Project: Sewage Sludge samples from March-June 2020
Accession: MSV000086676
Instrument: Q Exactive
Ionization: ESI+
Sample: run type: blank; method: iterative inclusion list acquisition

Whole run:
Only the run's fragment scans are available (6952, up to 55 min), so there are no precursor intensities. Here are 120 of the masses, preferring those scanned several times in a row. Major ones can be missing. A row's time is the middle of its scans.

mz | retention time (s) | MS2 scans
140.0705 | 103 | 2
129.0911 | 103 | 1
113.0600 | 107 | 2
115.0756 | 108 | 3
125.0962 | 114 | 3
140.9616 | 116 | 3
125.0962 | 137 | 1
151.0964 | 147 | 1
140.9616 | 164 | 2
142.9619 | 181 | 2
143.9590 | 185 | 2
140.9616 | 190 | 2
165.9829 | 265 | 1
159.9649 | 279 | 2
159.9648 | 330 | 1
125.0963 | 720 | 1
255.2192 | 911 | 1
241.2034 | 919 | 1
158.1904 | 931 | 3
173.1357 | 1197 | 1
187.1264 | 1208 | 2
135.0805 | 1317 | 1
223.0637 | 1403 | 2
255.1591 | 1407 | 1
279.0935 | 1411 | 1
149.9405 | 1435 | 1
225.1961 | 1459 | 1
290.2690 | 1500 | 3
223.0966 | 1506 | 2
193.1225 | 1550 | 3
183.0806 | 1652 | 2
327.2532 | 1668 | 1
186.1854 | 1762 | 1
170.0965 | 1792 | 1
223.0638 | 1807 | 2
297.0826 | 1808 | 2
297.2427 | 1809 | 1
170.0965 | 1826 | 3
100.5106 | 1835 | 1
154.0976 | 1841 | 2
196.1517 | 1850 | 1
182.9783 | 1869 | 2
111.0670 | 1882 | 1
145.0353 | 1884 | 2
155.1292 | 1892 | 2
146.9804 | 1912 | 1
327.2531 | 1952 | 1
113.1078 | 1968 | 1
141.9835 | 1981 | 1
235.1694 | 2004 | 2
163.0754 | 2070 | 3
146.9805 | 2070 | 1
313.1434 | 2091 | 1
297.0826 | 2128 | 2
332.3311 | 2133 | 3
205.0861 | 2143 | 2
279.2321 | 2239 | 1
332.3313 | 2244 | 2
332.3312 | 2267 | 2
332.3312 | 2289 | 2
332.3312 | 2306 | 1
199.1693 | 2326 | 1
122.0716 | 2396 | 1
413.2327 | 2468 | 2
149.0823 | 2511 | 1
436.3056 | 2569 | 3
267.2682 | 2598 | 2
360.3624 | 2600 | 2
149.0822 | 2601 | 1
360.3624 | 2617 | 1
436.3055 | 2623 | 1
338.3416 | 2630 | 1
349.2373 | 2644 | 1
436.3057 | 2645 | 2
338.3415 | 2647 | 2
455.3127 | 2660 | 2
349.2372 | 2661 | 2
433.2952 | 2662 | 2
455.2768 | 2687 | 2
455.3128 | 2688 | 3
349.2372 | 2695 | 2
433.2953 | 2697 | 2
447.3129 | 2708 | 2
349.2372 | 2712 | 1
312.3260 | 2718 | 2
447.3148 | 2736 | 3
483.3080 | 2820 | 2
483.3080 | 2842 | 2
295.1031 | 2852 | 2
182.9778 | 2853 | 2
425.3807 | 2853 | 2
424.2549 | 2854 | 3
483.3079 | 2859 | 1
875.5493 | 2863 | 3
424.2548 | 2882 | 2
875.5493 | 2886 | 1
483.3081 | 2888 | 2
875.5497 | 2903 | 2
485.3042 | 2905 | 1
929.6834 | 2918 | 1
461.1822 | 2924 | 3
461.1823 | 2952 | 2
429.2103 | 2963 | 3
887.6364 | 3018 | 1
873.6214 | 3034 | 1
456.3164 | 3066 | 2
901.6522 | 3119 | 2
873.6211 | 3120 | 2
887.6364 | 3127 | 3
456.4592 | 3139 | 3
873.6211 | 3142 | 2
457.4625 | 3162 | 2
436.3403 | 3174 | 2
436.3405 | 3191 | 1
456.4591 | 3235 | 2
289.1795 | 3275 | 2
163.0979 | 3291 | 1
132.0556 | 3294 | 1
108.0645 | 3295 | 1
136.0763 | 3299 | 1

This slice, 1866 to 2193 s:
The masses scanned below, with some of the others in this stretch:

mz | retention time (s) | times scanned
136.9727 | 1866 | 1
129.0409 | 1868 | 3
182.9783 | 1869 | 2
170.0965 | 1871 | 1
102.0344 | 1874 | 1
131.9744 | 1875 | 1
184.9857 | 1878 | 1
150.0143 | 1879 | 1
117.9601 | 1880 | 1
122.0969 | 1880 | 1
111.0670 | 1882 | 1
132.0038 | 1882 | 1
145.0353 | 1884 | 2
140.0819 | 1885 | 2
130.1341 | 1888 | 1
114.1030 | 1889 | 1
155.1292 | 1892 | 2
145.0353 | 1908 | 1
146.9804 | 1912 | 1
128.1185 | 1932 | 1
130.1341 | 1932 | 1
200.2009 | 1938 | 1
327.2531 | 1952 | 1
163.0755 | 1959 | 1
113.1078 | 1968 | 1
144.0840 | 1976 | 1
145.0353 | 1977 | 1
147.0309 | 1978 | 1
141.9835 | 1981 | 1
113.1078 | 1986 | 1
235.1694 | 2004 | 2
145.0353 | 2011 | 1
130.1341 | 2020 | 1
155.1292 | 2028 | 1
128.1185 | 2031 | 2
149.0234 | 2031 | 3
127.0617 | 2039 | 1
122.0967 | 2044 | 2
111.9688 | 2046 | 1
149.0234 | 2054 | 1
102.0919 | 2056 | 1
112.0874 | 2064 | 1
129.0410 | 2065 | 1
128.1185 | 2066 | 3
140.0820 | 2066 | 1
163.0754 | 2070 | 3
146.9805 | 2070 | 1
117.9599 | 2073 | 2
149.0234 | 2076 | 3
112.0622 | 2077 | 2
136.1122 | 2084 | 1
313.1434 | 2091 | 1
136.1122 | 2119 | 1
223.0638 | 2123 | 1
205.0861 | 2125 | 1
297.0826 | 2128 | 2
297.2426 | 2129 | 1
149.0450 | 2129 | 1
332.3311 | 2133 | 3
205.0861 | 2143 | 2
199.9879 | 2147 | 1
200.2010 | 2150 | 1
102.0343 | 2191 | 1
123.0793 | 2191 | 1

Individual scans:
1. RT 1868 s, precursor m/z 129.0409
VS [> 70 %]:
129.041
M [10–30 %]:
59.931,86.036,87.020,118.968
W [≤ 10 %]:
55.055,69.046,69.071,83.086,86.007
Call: Tentatively Terbuthylazine-TP MT24 (LM1), Nc1nc(O)nc(O)n1 or a related isomer (C3H4N4O2, [M+H]+).

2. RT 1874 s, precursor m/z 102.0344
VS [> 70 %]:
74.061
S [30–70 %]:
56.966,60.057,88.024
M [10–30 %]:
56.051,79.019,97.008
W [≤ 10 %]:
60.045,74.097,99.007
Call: Unknown.

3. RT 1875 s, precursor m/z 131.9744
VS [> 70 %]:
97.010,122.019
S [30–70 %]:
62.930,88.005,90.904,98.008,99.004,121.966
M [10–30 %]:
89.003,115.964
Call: Unassigned.

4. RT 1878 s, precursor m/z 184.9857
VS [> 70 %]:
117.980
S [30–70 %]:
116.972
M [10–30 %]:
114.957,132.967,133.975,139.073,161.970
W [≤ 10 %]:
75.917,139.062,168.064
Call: Reads as inorganic or metal-containing ion. Confidence 0.65.

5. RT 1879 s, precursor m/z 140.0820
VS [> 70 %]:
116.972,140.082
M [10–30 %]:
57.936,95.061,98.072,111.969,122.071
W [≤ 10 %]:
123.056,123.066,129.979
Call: Ion C6H10N3O+, likely [M+H]+ of C6H9N3O; structure open.

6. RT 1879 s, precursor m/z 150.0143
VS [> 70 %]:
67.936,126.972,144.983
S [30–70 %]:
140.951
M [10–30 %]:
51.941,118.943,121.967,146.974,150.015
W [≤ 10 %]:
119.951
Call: Reads as inorganic or metal-containing ion. Confidence 0.80.

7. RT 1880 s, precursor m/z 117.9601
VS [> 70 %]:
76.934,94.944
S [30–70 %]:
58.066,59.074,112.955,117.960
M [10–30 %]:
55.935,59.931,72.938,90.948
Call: Reads as inorganic or metal-containing ion. Confidence 0.80.

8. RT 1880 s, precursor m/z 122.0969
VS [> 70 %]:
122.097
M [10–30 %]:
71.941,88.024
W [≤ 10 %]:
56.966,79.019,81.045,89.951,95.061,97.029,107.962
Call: Unknown.

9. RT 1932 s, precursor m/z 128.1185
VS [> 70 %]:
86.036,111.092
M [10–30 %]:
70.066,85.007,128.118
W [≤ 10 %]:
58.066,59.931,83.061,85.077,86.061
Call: Composition C6H14N3+; not identified further. Confidence 0.99.
Peak formulas, by exact mass:
  58.066 C3H8N+
  70.066 C4H8N+
  83.061 C4H7N2+
  85.077 C4H9N2+
  111.092 C6H11N2+
  128.118 C6H14N3+ precursor
Chance of each structure for C6H13N3 [M+H]+:
  3-(3-aminopropylamino)propanenitrile, N#CCCNCCCN: 12%
  (2-methyl-1,4,5,6-tetrahydropyrimidin-6-yl)methanamine, CC1=NCCC(CN)N1: 4%
  not listed: 84%

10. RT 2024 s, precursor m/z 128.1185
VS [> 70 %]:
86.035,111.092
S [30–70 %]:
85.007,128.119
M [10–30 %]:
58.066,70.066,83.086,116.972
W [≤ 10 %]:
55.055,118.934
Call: Composition C6H14N3+; not identified further. Confidence 0.99.
Peak formulas, by exact mass:
  55.055 C4H7+
  58.066 C3H8N+
  70.066 C4H8N+
  111.092 C6H11N2+
  128.119 C6H14N3+ precursor
Chance of each structure for C6H13N3 [M+H]+:
  3-(3-aminopropylamino)propanenitrile, N#CCCNCCCN: 12%
  (2-methyl-1,4,5,6-tetrahydropyrimidin-6-yl)methanamine, CC1=NCCC(CN)N1: 4%
  not listed: 84%

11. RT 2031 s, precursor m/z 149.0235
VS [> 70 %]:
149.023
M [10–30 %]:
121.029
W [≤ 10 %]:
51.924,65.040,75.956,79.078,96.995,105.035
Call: Composition C8H5O3+; not identified further. Confidence 0.99.
Peak formulas, by exact mass:
  65.040 C5H5+
  105.035 C7H5O+
  121.029 C7H5O2+
  149.023 C8H5O3+ precursor

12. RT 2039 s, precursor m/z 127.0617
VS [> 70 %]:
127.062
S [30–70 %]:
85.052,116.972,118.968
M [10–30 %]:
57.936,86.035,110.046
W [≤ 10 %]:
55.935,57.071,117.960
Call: Best ion formula, uncertain: C4H7N4O+.

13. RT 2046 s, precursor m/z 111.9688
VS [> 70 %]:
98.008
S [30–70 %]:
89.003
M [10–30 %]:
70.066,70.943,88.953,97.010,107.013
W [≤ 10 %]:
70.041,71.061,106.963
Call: No confident match or formula.

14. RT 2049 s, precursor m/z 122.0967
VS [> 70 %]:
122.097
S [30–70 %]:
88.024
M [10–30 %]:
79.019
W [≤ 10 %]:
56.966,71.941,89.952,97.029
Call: Best ion formula, uncertain: C8H12N+. The call may need more than this one scan.

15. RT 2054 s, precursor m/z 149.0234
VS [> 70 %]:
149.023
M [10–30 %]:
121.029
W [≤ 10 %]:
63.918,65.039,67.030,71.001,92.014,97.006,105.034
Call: Composition C8H5O3+; not identified further. Confidence 0.99.
Peak formulas, by exact mass:
  65.039 C5H5+
  105.034 C7H5O+
  121.029 C7H5O2+
  149.023 C8H5O3+ precursor

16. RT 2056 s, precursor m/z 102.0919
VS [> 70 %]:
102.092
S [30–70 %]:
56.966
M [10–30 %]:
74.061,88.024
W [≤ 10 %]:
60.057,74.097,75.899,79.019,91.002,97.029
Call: Neutral losses: C2H4 to 74.061.

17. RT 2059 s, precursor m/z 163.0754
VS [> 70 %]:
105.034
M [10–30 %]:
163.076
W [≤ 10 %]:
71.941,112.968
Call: Ion C10H11O2+, likely [M+H]+ of C10H10O2; structure open. Confidence 0.92.
Peak formulas, by exact mass:
  105.034 C7H5O+
  163.076 C10H11O2+ precursor
Chance of each structure for C10H10O2 [M+H]+:
  Allyl benzoate, C=CCOC(=O)c1ccccc1: 35%
  Benzoylacetone, CC(=O)CC(=O)c1ccccc1: 6%
  1-(7-methoxycyclohepta-1,3,4,6-tetraen-1-yl)ethanone, COC1=CC=C=CC=C1C(C)=O: 4%
  not listed: 55%

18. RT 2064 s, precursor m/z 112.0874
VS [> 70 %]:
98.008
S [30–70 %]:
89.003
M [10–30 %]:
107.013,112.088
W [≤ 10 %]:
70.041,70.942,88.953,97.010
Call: Ion C5H10N3+, likely [M+H]+ of C5H9N3; structure open. Much of the strong signal is not assigned to this ion.

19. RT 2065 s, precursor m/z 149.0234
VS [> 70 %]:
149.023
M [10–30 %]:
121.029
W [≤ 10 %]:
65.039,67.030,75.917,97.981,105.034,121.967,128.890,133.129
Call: Composition C8H5O3+; not identified further. Confidence 0.99.
Peak formulas, by exact mass:
  65.039 C5H5+
  105.034 C7H5O+
  121.029 C7H5O2+
  149.023 C8H5O3+ precursor

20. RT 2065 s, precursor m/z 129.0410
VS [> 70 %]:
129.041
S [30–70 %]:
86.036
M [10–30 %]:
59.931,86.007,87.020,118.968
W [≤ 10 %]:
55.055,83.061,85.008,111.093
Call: Tentatively Terbuthylazine-TP MT24 (LM1), Nc1nc(O)nc(O)n1 or a related isomer (C3H4N4O2, [M+H]+).

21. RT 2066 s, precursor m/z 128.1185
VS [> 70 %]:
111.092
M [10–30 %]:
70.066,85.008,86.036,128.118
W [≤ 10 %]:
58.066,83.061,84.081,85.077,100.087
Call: Composition C6H14N3+; not identified further. Confidence 0.99.
Peak formulas, by exact mass:
  58.066 C3H8N+
  70.066 C4H8N+
  83.061 C4H7N2+
  84.081 C5H10N+
  85.077 C4H9N2+
  100.087 C4H10N3+
  111.092 C6H11N2+
  128.118 C6H14N3+ precursor
Chance of each structure for C6H13N3 [M+H]+:
  3-(3-aminopropylamino)propanenitrile, N#CCCNCCCN: 12%
  (2-methyl-1,4,5,6-tetrahydropyrimidin-6-yl)methanamine, CC1=NCCC(CN)N1: 4%
  not listed: 84%

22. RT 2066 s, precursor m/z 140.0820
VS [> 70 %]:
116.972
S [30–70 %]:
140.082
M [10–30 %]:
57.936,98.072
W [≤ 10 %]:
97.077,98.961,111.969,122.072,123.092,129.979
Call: Best ion formula, uncertain: C6H10N3O+. The call may need more than this one scan. Much of the strong signal is not assigned to this ion.

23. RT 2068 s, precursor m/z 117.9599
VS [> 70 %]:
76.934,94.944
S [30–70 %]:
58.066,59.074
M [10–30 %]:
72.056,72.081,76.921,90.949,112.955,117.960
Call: Reads as inorganic or metal-containing ion. Confidence 0.80.

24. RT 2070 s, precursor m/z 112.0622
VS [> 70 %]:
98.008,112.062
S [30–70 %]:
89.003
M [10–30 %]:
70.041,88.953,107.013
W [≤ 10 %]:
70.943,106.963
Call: Best ion formula, uncertain: C3H6N5+. Much of the strong signal is not assigned to this ion.

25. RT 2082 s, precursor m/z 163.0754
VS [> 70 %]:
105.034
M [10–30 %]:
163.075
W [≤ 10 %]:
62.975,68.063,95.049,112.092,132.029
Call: Ion C10H11O2+, likely [M+H]+ of C10H10O2; structure open. Confidence 0.98.
Peak formulas, by exact mass:
  95.049 C6H7O+
  105.034 C7H5O+
  163.075 C10H11O2+ precursor
Chance of each structure for C10H10O2 [M+H]+:
  Benzoylacetone, CC(=O)CC(=O)c1ccccc1: 43%
  Allyl benzoate, C=CCOC(=O)c1ccccc1: 14%
  1-(7-methoxycyclohepta-1,3,4,6-tetraen-1-yl)ethanone, COC1=CC=C=CC=C1C(C)=O: 4%
  not listed: 39%

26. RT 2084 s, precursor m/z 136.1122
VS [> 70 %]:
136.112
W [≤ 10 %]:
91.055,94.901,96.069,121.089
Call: Composition C9H14N+; not identified further.

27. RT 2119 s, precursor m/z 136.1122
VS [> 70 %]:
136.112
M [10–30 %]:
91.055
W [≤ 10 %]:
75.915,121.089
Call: Composition C9H14N+; not identified further. Confidence 1.00.
Peak formulas, by exact mass:
  91.055 C7H7+
  121.089 C8H11N+•
  136.112 C9H14N+ precursor

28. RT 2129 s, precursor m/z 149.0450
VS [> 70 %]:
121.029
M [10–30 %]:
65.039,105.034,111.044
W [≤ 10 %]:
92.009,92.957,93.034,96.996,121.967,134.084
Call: No confident match or formula.

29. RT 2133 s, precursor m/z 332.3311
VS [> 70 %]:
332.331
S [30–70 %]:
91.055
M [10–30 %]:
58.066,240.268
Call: Benzyl-dimethyl-tetradecylammonium, CCCCCCCCCCCCCC[N+](C)(C)Cc1ccccc1 or a close isomer (C23H42N, [M]+). Confidence 0.96. Likely class: Benzene and substituted derivatives.
Peak formulas, by exact mass:
  58.066 C3H8N+
  91.055 C7H7+
  332.331 C23H42N+ precursor

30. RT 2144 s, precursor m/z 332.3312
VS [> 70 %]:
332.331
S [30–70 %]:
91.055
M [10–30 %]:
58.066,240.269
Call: Benzyl-dimethyl-tetradecylammonium, CCCCCCCCCCCCCC[N+](C)(C)Cc1ccccc1 or a close isomer (C23H42N, [M]+). Confidence 0.97. Likely class: Benzene and substituted derivatives.
Peak formulas, by exact mass:
  58.066 C3H8N+
  91.055 C7H7+
  332.331 C23H42N+ precursor

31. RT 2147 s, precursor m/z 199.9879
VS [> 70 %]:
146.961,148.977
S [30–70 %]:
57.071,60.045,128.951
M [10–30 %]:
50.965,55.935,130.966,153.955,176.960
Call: Reads as inorganic or metal-containing ion. Confidence 0.80.

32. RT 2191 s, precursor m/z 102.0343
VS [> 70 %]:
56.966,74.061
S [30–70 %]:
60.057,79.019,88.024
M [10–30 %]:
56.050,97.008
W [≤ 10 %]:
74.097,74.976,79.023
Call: Not annotated.

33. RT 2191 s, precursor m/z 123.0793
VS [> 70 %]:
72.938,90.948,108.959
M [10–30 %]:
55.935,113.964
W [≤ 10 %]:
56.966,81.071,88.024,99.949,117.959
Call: Best ion formula, uncertain: C8H11O+. Much of the strong signal is not assigned to this ion.

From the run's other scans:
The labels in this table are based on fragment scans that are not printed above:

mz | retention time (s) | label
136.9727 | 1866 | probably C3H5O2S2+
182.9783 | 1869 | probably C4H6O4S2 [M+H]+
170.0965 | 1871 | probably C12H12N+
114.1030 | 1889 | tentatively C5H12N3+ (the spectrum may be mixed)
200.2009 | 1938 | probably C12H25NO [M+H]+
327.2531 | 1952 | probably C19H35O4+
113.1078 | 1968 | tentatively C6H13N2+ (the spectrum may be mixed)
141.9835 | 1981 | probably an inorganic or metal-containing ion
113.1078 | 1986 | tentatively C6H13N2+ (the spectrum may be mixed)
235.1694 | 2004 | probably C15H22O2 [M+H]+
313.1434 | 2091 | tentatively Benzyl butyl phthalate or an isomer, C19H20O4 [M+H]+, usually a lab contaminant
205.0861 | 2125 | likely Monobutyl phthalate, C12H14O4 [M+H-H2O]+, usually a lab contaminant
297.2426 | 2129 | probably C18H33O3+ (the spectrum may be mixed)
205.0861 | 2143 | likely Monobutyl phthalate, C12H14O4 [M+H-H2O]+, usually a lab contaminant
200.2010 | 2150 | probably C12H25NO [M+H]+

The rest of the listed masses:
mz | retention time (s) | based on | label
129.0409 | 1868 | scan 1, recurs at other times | tentatively Terbuthylazine-TP MT24 (LM1) or an isomer, C3H4N4O2 [M+H]+ (perhaps background, or a peak's tail)
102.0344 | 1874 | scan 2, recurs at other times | unknown (perhaps background, or a peak's tail)
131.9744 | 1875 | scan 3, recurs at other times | unknown (perhaps background, or a peak's tail)
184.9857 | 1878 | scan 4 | probably an inorganic or metal-containing ion
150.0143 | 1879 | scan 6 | probably an inorganic or metal-containing ion
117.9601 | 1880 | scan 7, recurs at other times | probably an inorganic or metal-containing ion (perhaps background, or a peak's tail)
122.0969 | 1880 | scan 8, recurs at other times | unknown (perhaps background, or a peak's tail)
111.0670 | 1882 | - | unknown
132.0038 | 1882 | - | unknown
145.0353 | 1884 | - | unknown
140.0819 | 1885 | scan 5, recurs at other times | probably C6H9N3O [M+H]+ (perhaps background, or a peak's tail)
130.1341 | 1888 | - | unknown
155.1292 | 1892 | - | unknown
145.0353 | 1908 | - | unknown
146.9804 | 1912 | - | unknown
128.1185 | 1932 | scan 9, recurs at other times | C6H14N3+ (perhaps background, or a peak's tail)
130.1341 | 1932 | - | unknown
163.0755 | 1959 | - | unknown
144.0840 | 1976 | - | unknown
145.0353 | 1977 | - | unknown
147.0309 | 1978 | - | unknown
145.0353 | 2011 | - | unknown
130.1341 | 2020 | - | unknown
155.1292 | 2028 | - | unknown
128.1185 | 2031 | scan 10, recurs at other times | C6H14N3+ (perhaps background, or a peak's tail)
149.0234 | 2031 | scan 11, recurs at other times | C8H5O3+ (perhaps background, or a peak's tail)
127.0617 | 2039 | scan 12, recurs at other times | tentatively C4H7N4O+ (perhaps background, or a peak's tail)
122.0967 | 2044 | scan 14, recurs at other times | tentatively C8H12N+ (perhaps background, or a peak's tail)
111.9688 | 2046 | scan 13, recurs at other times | unknown (perhaps background, or a peak's tail)
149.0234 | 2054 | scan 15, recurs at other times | C8H5O3+ (perhaps background, or a peak's tail)
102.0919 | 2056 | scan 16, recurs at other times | unknown (perhaps background, or a peak's tail)
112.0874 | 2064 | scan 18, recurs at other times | probably C5H9N3 [M+H]+ (the spectrum may be mixed) (perhaps background, or a peak's tail)
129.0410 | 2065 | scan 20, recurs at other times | tentatively Terbuthylazine-TP MT24 (LM1) or an isomer, C3H4N4O2 [M+H]+ (perhaps background, or a peak's tail)
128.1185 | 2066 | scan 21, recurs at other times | C6H14N3+ (perhaps background, or a peak's tail)
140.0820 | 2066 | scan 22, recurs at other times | tentatively C6H10N3O+ (the spectrum may be mixed) (perhaps background, or a peak's tail)
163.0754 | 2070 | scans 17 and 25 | probably C10H10O2 [M+H]+
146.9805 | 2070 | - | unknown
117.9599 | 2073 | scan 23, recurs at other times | probably an inorganic or metal-containing ion (perhaps background, or a peak's tail)
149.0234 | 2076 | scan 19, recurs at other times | C8H5O3+ (perhaps background, or a peak's tail)
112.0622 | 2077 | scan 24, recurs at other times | tentatively C3H6N5+ (the spectrum may be mixed) (perhaps background, or a peak's tail)
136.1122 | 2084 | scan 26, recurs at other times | probably C9H14N+ (perhaps background, or a peak's tail)
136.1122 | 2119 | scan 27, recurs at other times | C9H14N+ (perhaps background, or a peak's tail)
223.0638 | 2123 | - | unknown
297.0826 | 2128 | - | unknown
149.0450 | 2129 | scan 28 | unknown
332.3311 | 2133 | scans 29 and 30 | Benzyl-dimethyl-tetradecylammonium or an isomer, C23H42N [M]+, usually a lab contaminant
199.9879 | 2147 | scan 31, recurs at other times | probably an inorganic or metal-containing ion (perhaps background, or a peak's tail)
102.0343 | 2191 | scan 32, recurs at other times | unknown (perhaps background, or a peak's tail)
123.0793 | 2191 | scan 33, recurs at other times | tentatively C8H11O+ (the spectrum may be mixed) (perhaps background, or a peak's tail)